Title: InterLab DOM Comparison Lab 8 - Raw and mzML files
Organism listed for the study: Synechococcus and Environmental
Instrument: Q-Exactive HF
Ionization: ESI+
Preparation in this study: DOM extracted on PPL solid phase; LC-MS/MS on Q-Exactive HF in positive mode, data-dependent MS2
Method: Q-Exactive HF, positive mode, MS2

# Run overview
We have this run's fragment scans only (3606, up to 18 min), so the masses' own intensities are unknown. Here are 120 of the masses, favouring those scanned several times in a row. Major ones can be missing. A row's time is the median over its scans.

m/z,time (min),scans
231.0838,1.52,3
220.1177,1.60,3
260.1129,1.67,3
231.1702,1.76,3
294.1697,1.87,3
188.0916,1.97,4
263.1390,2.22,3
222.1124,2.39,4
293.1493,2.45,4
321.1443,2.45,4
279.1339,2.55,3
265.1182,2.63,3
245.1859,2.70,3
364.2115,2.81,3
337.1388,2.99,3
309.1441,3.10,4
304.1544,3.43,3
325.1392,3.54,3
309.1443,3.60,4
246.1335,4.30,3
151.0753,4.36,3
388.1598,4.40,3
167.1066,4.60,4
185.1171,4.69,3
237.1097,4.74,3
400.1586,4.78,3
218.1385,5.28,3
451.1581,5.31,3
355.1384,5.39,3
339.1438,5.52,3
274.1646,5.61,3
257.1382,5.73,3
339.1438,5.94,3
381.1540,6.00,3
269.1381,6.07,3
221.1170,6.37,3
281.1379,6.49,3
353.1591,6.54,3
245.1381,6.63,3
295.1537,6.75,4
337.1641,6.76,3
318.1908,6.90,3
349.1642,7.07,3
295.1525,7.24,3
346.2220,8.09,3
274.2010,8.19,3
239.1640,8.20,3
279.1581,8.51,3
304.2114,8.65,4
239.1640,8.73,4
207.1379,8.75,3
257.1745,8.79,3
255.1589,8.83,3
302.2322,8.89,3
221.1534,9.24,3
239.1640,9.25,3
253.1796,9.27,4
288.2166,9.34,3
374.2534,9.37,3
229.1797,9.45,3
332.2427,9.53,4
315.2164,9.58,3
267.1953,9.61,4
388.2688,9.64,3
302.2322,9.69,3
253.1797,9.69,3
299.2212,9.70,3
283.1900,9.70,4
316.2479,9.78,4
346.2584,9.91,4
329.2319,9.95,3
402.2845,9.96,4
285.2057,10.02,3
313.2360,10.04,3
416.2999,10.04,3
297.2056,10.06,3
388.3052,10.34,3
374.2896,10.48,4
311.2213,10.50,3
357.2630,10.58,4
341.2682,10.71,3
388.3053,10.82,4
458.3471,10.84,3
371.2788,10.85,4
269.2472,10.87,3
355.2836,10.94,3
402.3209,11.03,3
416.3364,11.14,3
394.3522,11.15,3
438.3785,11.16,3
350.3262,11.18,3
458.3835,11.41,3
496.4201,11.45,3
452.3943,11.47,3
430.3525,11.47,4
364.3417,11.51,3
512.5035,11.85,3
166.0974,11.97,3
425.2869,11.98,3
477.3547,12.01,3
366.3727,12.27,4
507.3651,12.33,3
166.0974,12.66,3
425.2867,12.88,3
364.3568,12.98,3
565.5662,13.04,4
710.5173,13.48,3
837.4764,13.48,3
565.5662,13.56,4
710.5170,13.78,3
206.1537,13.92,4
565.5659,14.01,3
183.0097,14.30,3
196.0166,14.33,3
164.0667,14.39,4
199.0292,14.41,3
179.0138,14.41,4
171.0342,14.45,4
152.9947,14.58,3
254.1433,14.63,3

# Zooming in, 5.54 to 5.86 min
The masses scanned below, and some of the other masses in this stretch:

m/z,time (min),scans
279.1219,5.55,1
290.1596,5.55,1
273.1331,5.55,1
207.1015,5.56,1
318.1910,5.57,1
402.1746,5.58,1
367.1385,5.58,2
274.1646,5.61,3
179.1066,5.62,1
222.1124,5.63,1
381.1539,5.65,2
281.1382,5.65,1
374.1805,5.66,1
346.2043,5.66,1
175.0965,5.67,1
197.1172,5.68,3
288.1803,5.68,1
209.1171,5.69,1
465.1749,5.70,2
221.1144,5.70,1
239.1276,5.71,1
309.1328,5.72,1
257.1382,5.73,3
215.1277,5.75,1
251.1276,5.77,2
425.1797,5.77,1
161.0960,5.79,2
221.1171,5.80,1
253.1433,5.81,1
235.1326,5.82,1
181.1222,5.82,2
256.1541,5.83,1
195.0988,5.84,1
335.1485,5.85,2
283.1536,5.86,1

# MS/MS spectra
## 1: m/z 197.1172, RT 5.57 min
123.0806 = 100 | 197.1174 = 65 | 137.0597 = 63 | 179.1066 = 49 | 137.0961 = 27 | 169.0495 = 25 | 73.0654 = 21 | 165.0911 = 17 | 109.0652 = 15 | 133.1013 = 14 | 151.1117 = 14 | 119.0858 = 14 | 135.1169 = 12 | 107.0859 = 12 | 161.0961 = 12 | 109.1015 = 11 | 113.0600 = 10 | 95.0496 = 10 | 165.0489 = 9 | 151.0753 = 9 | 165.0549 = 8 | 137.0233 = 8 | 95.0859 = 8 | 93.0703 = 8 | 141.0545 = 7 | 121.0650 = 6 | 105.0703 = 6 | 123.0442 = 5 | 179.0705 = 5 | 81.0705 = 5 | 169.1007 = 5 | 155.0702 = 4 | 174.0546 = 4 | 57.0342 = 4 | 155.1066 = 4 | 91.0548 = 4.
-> Ion formula C11H17O3+; adduct and structure open.
Peak formulas, by exact mass: 73.0654: C4H9O+; 81.0705: C6H9+; 93.0703: C7H9+; 95.0496: C6H7O+; 95.0859: C7H11+; 105.0703: C8H9+; 107.0859: C8H11+; 109.0652: C7H9O+; 109.1015: C8H13+; 113.0600: C6H9O2+; 119.0858: C9H11+; 121.0650: C8H9O+; 123.0442: C7H7O2+; 123.0806: C8H11O+; 133.1013: C10H13+; 135.1169: C10H15+; 137.0597: C8H9O2+; 137.0961: C9H13O+; 141.0545: C7H9O3+; 151.0753: C9H11O2+; 151.1117: C10H15O+; 155.0702: C8H11O3+; 161.0961: C11H13O+; 165.0911: C10H13O2+; 179.1066: C11H15O2+; 197.1174: C11H17O3+ precursor

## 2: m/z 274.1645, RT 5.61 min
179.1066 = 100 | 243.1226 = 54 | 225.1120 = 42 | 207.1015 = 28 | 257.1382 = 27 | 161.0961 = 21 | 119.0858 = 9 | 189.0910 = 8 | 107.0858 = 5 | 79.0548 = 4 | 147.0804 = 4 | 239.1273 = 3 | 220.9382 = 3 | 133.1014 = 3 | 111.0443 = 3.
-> Ion formula C13H24NO5+; adduct and structure open.
Peak formulas, by exact mass: 107.0858: C8H11+; 119.0858: C9H11+; 161.0961: C11H13O+; 179.1066: C11H15O2+; 189.0910: C12H13O2+; 207.1015: C12H15O3+; 225.1120: C12H17O4+; 243.1226: C12H19O5+; 257.1382: C13H21O5+

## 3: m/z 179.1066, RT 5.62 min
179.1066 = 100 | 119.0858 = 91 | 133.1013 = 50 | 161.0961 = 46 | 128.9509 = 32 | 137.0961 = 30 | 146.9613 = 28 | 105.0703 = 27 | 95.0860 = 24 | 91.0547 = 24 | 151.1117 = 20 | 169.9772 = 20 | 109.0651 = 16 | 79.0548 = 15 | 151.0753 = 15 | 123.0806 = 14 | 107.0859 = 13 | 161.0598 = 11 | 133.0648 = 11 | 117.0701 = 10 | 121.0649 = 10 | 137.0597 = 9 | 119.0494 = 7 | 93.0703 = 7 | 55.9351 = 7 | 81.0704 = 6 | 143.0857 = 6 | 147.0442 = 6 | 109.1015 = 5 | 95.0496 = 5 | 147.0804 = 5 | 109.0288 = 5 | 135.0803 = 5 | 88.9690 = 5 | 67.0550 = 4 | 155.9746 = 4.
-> Ion formula C11H15O2+; adduct and structure open.
Peak formulas, by exact mass: 67.0550: C5H7+; 79.0548: C6H7+; 81.0704: C6H9+; 91.0547: C7H7+; 93.0703: C7H9+; 95.0496: C6H7O+; 95.0860: C7H11+; 105.0703: C8H9+; 107.0859: C8H11+; 109.0288: C6H5O2+; 109.0651: C7H9O+; 109.1015: C8H13+; 117.0701: C9H9+; 119.0494: C8H7O+; 119.0858: C9H11+; 121.0649: C8H9O+; 123.0806: C8H11O+; 133.0648: C9H9O+; 133.1013: C10H13+; 135.0803: C9H11O+; 137.0597: C8H9O2+; 137.0961: C9H13O+; 143.0857: C11H11+; 147.0804: C10H11O+; 151.0753: C9H11O2+; 151.1117: C10H15O+; 161.0961: C11H13O+; 179.1066: C11H15O2+ precursor

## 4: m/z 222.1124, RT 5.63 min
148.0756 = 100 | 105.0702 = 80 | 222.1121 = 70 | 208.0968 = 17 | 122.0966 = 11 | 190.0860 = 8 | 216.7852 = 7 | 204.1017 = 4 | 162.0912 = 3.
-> Ion C12H16NO3+, likely [M+H]+ of C12H15NO3; structure open. Class: Fatty Acyls.
Peak formulas, by exact mass: 105.0702: C8H9+; 122.0966: C8H12N+; 148.0756: C9H10NO+; 190.0860: C11H12NO2+; 208.0968: C11H14NO3+; 222.1121: C12H16NO3+ precursor
Possible structures for C12H15NO3 [M+H]+ (probability): methyl 3-oxo-3-(2-phenylethylamino)propanoate, COC(=O)CC(=O)NCCc1ccccc1: 0.18; O=C(O)CCC(=O)NCCc1ccccc1: 0.04; not listed: 0.78

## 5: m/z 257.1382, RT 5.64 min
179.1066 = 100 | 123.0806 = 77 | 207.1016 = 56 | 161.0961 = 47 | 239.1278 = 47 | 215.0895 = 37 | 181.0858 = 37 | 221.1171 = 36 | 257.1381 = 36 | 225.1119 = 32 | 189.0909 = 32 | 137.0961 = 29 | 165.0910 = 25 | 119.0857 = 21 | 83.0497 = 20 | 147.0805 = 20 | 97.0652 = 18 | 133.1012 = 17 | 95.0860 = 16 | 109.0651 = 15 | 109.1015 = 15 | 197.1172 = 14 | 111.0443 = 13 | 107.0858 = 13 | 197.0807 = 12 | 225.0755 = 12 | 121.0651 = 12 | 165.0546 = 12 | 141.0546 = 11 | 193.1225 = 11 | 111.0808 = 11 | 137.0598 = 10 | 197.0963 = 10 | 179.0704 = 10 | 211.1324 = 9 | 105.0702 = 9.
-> Ion formula C13H21O5+; adduct and structure open.
Peak formulas, by exact mass: 83.0497: C5H7O+; 95.0860: C7H11+; 97.0652: C6H9O+; 105.0702: C8H9+; 107.0858: C8H11+; 109.0651: C7H9O+; 109.1015: C8H13+; 111.0443: C6H7O2+; 111.0808: C7H11O+; 119.0857: C9H11+; 121.0651: C8H9O+; 123.0806: C8H11O+; 133.1012: C10H13+; 137.0598: C8H9O2+; 137.0961: C9H13O+; 141.0546: C7H9O3+; 147.0805: C10H11O+; 161.0961: C11H13O+; 165.0910: C10H13O2+; 179.0704: C10H11O3+; 179.1066: C11H15O2+; 181.0858: C10H13O3+; 189.0909: C12H13O2+; 193.1225: C12H17O2+; 197.0807: C10H13O4+; 197.1172: C11H17O3+; 207.1016: C12H15O3+; 211.1324: C12H19O3+; 221.1171: C13H17O3+; 225.1119: C12H17O4+; 239.1278: C13H19O4+; 257.1381: C13H21O5+ precursor

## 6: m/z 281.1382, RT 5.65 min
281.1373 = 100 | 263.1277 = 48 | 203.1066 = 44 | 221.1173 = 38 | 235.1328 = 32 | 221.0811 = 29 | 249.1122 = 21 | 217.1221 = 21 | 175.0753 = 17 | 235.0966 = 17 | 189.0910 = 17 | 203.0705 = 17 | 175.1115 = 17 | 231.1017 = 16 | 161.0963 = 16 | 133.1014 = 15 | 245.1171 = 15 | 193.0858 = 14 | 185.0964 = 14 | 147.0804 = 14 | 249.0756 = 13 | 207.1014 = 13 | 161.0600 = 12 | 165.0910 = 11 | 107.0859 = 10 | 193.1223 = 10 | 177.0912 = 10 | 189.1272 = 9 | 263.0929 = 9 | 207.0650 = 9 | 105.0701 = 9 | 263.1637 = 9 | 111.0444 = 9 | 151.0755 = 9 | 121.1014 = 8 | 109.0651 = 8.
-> Ion formula C15H21O5+; adduct and structure open.
Peak formulas, by exact mass: 105.0701: C8H9+; 107.0859: C8H11+; 109.0651: C7H9O+; 111.0444: C6H7O2+; 121.1014: C9H13+; 133.1014: C10H13+; 147.0804: C10H11O+; 151.0755: C9H11O2+; 161.0600: C10H9O2+; 161.0963: C11H13O+; 165.0910: C10H13O2+; 175.0753: C11H11O2+; 175.1115: C12H15O+; 177.0912: C11H13O2+; 185.0964: C13H13O+; 189.0910: C12H13O2+; 189.1272: C13H17O+; 193.0858: C11H13O3+; 193.1223: C12H17O2+; 203.0705: C12H11O3+; 203.1066: C13H15O2+; 207.0650: C11H11O4+; 207.1014: C12H15O3+; 217.1221: C14H17O2+; 221.0811: C12H13O4+; 221.1173: C13H17O3+; 231.1017: C14H15O3+; 235.0966: C13H15O4+; 235.1328: C14H19O3+; 245.1171: C15H17O3+; 249.1122: C14H17O4+; 263.1277: C15H19O4+; 281.1373: C15H21O5+ precursor

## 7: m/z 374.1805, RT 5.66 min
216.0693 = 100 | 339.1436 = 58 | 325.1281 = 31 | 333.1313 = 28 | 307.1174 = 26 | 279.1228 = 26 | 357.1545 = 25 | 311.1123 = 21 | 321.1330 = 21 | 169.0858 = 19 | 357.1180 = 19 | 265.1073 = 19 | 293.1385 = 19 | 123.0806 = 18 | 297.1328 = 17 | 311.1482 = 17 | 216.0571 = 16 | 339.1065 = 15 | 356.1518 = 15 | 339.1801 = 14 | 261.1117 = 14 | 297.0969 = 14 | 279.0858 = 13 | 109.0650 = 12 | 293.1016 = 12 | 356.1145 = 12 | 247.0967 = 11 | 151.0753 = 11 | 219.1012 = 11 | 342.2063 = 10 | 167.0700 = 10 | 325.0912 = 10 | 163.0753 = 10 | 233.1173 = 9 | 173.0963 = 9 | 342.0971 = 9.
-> Best ion formula, uncertain: C17H28NO8+.
Peak formulas, by exact mass: 109.0650: C7H9O+; 123.0806: C8H11O+; 151.0753: C9H11O2+; 163.0753: C10H11O2+; 167.0700: C9H11O3+; 169.0858: C9H13O3+; 173.0963: C12H13O+; 233.1173: C14H17O3+; 247.0967: C14H15O4+; 261.1117: C15H17O4+; 265.1073: C14H17O5+; 279.1228: C15H19O5+; 293.1016: C15H17O6+; 293.1385: C16H21O5+; 297.0969: C14H17O7+; 307.1174: C16H19O6+; 311.1123: C15H19O7+; 321.1330: C17H21O6+; 325.1281: C16H21O7+; 339.1436: C17H23O7+; 357.1545: C17H25O8+

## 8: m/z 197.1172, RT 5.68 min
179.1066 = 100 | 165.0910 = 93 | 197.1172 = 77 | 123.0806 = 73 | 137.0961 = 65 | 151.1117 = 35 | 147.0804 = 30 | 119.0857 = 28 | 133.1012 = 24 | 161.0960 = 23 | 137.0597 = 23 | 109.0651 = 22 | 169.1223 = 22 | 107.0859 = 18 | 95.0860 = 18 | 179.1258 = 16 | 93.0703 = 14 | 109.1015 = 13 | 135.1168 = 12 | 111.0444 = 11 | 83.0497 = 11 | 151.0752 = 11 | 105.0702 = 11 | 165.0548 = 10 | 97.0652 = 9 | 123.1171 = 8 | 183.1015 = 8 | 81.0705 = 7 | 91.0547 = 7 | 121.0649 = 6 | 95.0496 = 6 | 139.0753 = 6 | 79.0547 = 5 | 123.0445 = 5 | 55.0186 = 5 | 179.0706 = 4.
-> Ion formula C11H17O3+; adduct and structure open.
Peak formulas, by exact mass: 55.0186: C3H3O+; 79.0547: C6H7+; 81.0705: C6H9+; 83.0497: C5H7O+; 91.0547: C7H7+; 93.0703: C7H9+; 95.0496: C6H7O+; 95.0860: C7H11+; 97.0652: C6H9O+; 105.0702: C8H9+; 107.0859: C8H11+; 109.0651: C7H9O+; 109.1015: C8H13+; 111.0444: C6H7O2+; 119.0857: C9H11+; 121.0649: C8H9O+; 123.0445: C7H7O2+; 123.0806: C8H11O+; 123.1171: C9H15+; 133.1012: C10H13+; 135.1168: C10H15+; 137.0597: C8H9O2+; 137.0961: C9H13O+; 139.0753: C8H11O2+; 147.0804: C10H11O+; 151.0752: C9H11O2+; 151.1117: C10H15O+; 161.0960: C11H13O+; 165.0910: C10H13O2+; 169.1223: C10H17O2+; 179.1066: C11H15O2+; 183.1015: C10H15O3+; 197.1172: C11H17O3+ precursor

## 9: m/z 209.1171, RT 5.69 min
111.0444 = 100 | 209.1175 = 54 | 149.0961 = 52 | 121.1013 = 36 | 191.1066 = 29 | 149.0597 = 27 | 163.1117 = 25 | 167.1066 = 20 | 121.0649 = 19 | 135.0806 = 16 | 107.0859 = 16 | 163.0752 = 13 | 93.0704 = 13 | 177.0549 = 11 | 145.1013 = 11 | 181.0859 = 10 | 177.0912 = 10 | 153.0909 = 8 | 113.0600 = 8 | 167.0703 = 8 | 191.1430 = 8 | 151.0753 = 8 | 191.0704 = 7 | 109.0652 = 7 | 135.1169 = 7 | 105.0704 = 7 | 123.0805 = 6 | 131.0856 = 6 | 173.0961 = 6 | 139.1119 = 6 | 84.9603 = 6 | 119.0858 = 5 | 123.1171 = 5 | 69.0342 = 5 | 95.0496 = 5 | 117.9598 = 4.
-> Ion formula C12H17O3+; adduct and structure open.
Peak formulas, by exact mass: 69.0342: C4H5O+; 93.0704: C7H9+; 95.0496: C6H7O+; 105.0704: C8H9+; 107.0859: C8H11+; 109.0652: C7H9O+; 111.0444: C6H7O2+; 113.0600: C6H9O2+; 119.0858: C9H11+; 121.0649: C8H9O+; 121.1013: C9H13+; 123.0805: C8H11O+; 123.1171: C9H15+; 131.0856: C10H11+; 135.0806: C9H11O+; 135.1169: C10H15+; 139.1119: C9H15O+; 145.1013: C11H13+; 149.0597: C9H9O2+; 149.0961: C10H13O+; 151.0753: C9H11O2+; 153.0909: C9H13O2+; 163.0752: C10H11O2+; 163.1117: C11H15O+; 167.0703: C9H11O3+; 167.1066: C10H15O2+; 173.0961: C12H13O+; 177.0912: C11H13O2+; 181.0859: C10H13O3+; 191.1066: C12H15O2+; 209.1175: C12H17O3+ precursor

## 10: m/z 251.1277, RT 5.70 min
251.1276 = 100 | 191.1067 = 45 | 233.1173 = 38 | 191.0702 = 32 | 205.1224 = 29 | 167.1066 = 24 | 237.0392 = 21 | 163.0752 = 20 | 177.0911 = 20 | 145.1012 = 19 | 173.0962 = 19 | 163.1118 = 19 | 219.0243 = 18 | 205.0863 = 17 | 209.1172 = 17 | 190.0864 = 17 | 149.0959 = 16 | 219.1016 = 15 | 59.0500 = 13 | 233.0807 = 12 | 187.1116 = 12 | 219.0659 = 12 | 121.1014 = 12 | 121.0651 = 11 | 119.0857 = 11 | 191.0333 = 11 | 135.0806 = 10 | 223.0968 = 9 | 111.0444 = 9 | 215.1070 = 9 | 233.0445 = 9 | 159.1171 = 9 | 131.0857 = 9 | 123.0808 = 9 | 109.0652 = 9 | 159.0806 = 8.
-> Ion formula C14H19O4+; adduct and structure open.
Peak formulas, by exact mass: 59.0500: C3H7O+; 109.0652: C7H9O+; 111.0444: C6H7O2+; 119.0857: C9H11+; 121.0651: C8H9O+; 121.1014: C9H13+; 123.0808: C8H11O+; 131.0857: C10H11+; 135.0806: C9H11O+; 145.1012: C11H13+; 149.0959: C10H13O+; 159.0806: C11H11O+; 159.1171: C12H15+; 163.0752: C10H11O2+; 163.1118: C11H15O+; 167.1066: C10H15O2+; 173.0962: C12H13O+; 177.0911: C11H13O2+; 187.1116: C13H15O+; 191.0702: C11H11O3+; 191.1067: C12H15O2+; 205.0863: C12H13O3+; 205.1224: C13H17O2+; 209.1172: C12H17O3+; 215.1070: C14H15O2+; 219.1016: C13H15O3+; 223.0968: C12H15O4+; 233.1173: C14H17O3+; 251.1276: C14H19O4+ precursor

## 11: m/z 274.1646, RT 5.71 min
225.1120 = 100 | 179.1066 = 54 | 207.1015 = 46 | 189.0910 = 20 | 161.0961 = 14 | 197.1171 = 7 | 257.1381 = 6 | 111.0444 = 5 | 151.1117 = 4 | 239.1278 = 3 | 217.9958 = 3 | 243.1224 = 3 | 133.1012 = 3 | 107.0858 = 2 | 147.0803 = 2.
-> Ion formula C13H24NO5+; adduct and structure open.
Peak formulas, by exact mass: 111.0444: C6H7O2+; 161.0961: C11H13O+; 179.1066: C11H15O2+; 189.0910: C12H13O2+; 197.1171: C11H17O3+; 207.1015: C12H15O3+; 225.1120: C12H17O4+; 257.1381: C13H21O5+

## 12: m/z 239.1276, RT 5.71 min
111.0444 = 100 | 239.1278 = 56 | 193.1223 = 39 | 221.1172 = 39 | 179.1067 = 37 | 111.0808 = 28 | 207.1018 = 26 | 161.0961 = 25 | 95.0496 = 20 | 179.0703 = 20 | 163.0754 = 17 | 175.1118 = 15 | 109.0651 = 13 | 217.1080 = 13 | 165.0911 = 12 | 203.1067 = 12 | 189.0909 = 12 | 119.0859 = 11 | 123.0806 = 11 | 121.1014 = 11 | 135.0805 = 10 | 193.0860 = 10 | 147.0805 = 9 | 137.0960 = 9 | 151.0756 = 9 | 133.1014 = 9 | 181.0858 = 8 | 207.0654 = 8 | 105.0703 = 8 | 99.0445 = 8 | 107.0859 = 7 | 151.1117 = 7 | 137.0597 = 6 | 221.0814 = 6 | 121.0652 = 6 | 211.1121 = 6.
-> Ion formula C13H19O4+; adduct and structure open.
Peak formulas, by exact mass: 95.0496: C6H7O+; 99.0445: C5H7O2+; 105.0703: C8H9+; 107.0859: C8H11+; 109.0651: C7H9O+; 111.0444: C6H7O2+; 111.0808: C7H11O+; 119.0859: C9H11+; 121.0652: C8H9O+; 121.1014: C9H13+; 123.0806: C8H11O+; 133.1014: C10H13+; 135.0805: C9H11O+; 137.0597: C8H9O2+; 137.0960: C9H13O+; 147.0805: C10H11O+; 151.0756: C9H11O2+; 151.1117: C10H15O+; 161.0961: C11H13O+; 163.0754: C10H11O2+; 165.0911: C10H13O2+; 175.1118: C12H15O+; 179.0703: C10H11O3+; 179.1067: C11H15O2+; 181.0858: C10H13O3+; 189.0909: C12H13O2+; 193.0860: C11H13O3+; 193.1223: C12H17O2+; 203.1067: C13H15O2+; 207.1018: C12H15O3+; 221.1172: C13H17O3+; 239.1278: C13H19O4+ precursor

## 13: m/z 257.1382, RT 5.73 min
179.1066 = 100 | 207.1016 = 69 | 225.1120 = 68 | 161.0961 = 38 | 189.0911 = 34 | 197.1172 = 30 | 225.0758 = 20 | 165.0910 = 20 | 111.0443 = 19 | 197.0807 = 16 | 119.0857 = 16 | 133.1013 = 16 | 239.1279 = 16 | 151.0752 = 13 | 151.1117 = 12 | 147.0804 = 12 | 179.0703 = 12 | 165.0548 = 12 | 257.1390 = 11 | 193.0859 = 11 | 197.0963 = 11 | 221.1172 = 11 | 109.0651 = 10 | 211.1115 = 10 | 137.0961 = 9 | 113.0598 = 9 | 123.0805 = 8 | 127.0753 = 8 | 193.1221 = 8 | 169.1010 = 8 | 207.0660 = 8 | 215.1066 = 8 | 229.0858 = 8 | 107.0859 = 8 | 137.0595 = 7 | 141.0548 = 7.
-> Ion C13H21O5+, likely [M+H]+ of C13H20O5; structure open.
Peak formulas, by exact mass: 107.0859: C8H11+; 109.0651: C7H9O+; 111.0443: C6H7O2+; 113.0598: C6H9O2+; 119.0857: C9H11+; 123.0805: C8H11O+; 127.0753: C7H11O2+; 133.1013: C10H13+; 137.0595: C8H9O2+; 137.0961: C9H13O+; 141.0548: C7H9O3+; 147.0804: C10H11O+; 151.0752: C9H11O2+; 151.1117: C10H15O+; 161.0961: C11H13O+; 165.0910: C10H13O2+; 179.0703: C10H11O3+; 179.1066: C11H15O2+; 189.0911: C12H13O2+; 193.0859: C11H13O3+; 193.1221: C12H17O2+; 197.0807: C10H13O4+; 197.1172: C11H17O3+; 207.1016: C12H15O3+; 221.1172: C13H17O3+; 225.1120: C12H17O4+; 239.1279: C13H19O4+; 257.1390: C13H21O5+ precursor

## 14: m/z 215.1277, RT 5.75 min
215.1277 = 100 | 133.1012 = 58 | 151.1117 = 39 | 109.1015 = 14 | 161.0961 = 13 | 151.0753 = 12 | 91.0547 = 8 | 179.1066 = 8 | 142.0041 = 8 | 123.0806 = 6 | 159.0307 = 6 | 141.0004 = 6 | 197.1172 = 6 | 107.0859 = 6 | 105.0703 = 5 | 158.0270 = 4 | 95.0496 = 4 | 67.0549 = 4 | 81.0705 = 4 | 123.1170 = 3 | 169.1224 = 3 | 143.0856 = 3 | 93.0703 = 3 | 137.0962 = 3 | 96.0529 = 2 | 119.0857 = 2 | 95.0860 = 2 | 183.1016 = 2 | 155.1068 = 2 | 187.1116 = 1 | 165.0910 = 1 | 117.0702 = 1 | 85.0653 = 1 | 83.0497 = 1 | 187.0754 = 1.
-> A weak lead: FA 11:2;O2, C11H18O4, [M+H]+.
Peak formulas, by exact mass: 67.0549: C5H7+; 81.0705: C6H9+; 91.0547: C7H7+; 93.0703: C7H9+; 95.0496: C6H7O+; 105.0703: C8H9+; 107.0859: C8H11+; 109.1015: C8H13+; 123.0806: C8H11O+; 123.1170: C9H15+; 133.1012: C10H13+; 137.0962: C9H13O+; 143.0856: C11H11+; 151.0753: C9H11O2+; 151.1117: C10H15O+; 161.0961: C11H13O+; 169.1224: C10H17O2+; 179.1066: C11H15O2+; 197.1172: C11H17O3+; 215.1277: C11H19O4+ precursor

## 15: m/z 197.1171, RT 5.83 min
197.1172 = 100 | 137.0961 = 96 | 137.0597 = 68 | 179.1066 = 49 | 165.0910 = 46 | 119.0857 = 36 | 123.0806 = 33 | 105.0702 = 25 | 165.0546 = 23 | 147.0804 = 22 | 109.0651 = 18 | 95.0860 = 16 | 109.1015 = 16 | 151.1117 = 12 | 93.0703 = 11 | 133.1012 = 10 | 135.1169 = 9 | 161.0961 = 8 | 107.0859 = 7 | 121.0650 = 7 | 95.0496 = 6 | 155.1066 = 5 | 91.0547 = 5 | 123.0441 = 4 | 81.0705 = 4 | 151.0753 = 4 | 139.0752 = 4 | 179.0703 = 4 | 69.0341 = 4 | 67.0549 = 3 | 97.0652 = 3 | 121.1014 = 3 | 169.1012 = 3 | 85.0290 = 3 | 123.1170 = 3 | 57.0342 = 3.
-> Ion C11H17O3+, likely [M+H]+ of C11H16O3; structure open.
Peak formulas, by exact mass: 81.0705: C6H9+; 91.0547: C7H7+; 93.0703: C7H9+; 95.0496: C6H7O+; 95.0860: C7H11+; 105.0702: C8H9+; 107.0859: C8H11+; 109.0651: C7H9O+; 109.1015: C8H13+; 119.0857: C9H11+; 121.0650: C8H9O+; 123.0441: C7H7O2+; 123.0806: C8H11O+; 133.1012: C10H13+; 135.1169: C10H15+; 137.0597: C8H9O2+; 137.0961: C9H13O+; 139.0752: C8H11O2+; 147.0804: C10H11O+; 151.0753: C9H11O2+; 151.1117: C10H15O+; 155.1066: C9H15O2+; 161.0961: C11H13O+; 165.0910: C10H13O2+; 179.1066: C11H15O2+; 197.1172: C11H17O3+ precursor
Possible structures for C11H16O3 [M+H]+ (probability): Loliolide, CC1(C)CC(O)CC2(C)OC(=O)C=C12: 0.28; not listed: 0.72

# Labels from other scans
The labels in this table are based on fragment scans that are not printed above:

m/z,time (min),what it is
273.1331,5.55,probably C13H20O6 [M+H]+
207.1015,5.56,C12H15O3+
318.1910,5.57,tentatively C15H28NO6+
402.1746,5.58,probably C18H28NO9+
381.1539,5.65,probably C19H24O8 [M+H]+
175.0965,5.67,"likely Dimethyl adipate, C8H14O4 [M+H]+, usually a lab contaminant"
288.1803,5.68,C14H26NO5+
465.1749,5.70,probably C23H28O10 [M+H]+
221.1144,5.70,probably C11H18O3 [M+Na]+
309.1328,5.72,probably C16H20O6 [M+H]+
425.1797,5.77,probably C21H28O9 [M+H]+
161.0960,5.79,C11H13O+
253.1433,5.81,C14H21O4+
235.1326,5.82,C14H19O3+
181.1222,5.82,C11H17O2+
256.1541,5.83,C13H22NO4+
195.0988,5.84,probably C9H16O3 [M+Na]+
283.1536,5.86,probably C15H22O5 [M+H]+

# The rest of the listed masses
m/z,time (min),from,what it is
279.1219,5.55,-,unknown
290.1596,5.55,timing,probably [M+NH4]+ of the molecule that gives 273.1331 (C13H20O6)
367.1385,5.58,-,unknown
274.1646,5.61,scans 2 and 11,C13H24NO5+
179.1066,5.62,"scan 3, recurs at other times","C11H15O2+ (perhaps background, or a peak's tail)"
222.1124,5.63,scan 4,probably C12H15NO3 [M+H]+
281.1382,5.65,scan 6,C15H21O5+
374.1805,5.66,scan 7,tentatively C17H28NO8+
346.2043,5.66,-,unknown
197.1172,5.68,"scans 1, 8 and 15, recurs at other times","probably C11H16O3 [M+H]+ (perhaps background, or a peak's tail)"
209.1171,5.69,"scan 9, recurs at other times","C12H17O3+ (perhaps background, or a peak's tail)"
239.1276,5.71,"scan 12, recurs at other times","C13H19O4+ (perhaps background, or a peak's tail)"
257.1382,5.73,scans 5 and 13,probably C13H20O5 [M+H]+
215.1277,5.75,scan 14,"tentatively FA 11:2;O2, C11H18O4 [M+H]+"
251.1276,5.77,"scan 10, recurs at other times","C14H19O4+ (perhaps background, or a peak's tail)"
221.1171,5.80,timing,probably [M+H-2H2O]+ of the molecule that gives 257.1382 (C13H20O5)
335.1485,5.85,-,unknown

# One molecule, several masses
- At 5.55 min, 2 masses probably come from one molecule, C13H20O6: 273.1331 [M+H]+ and 290.1596 [M+NH4]+.
- At 5.73 min, 2 masses probably come from one molecule, C13H20O5: 257.1382 [M+H]+ and 221.1171 [M+H-2H2O]+.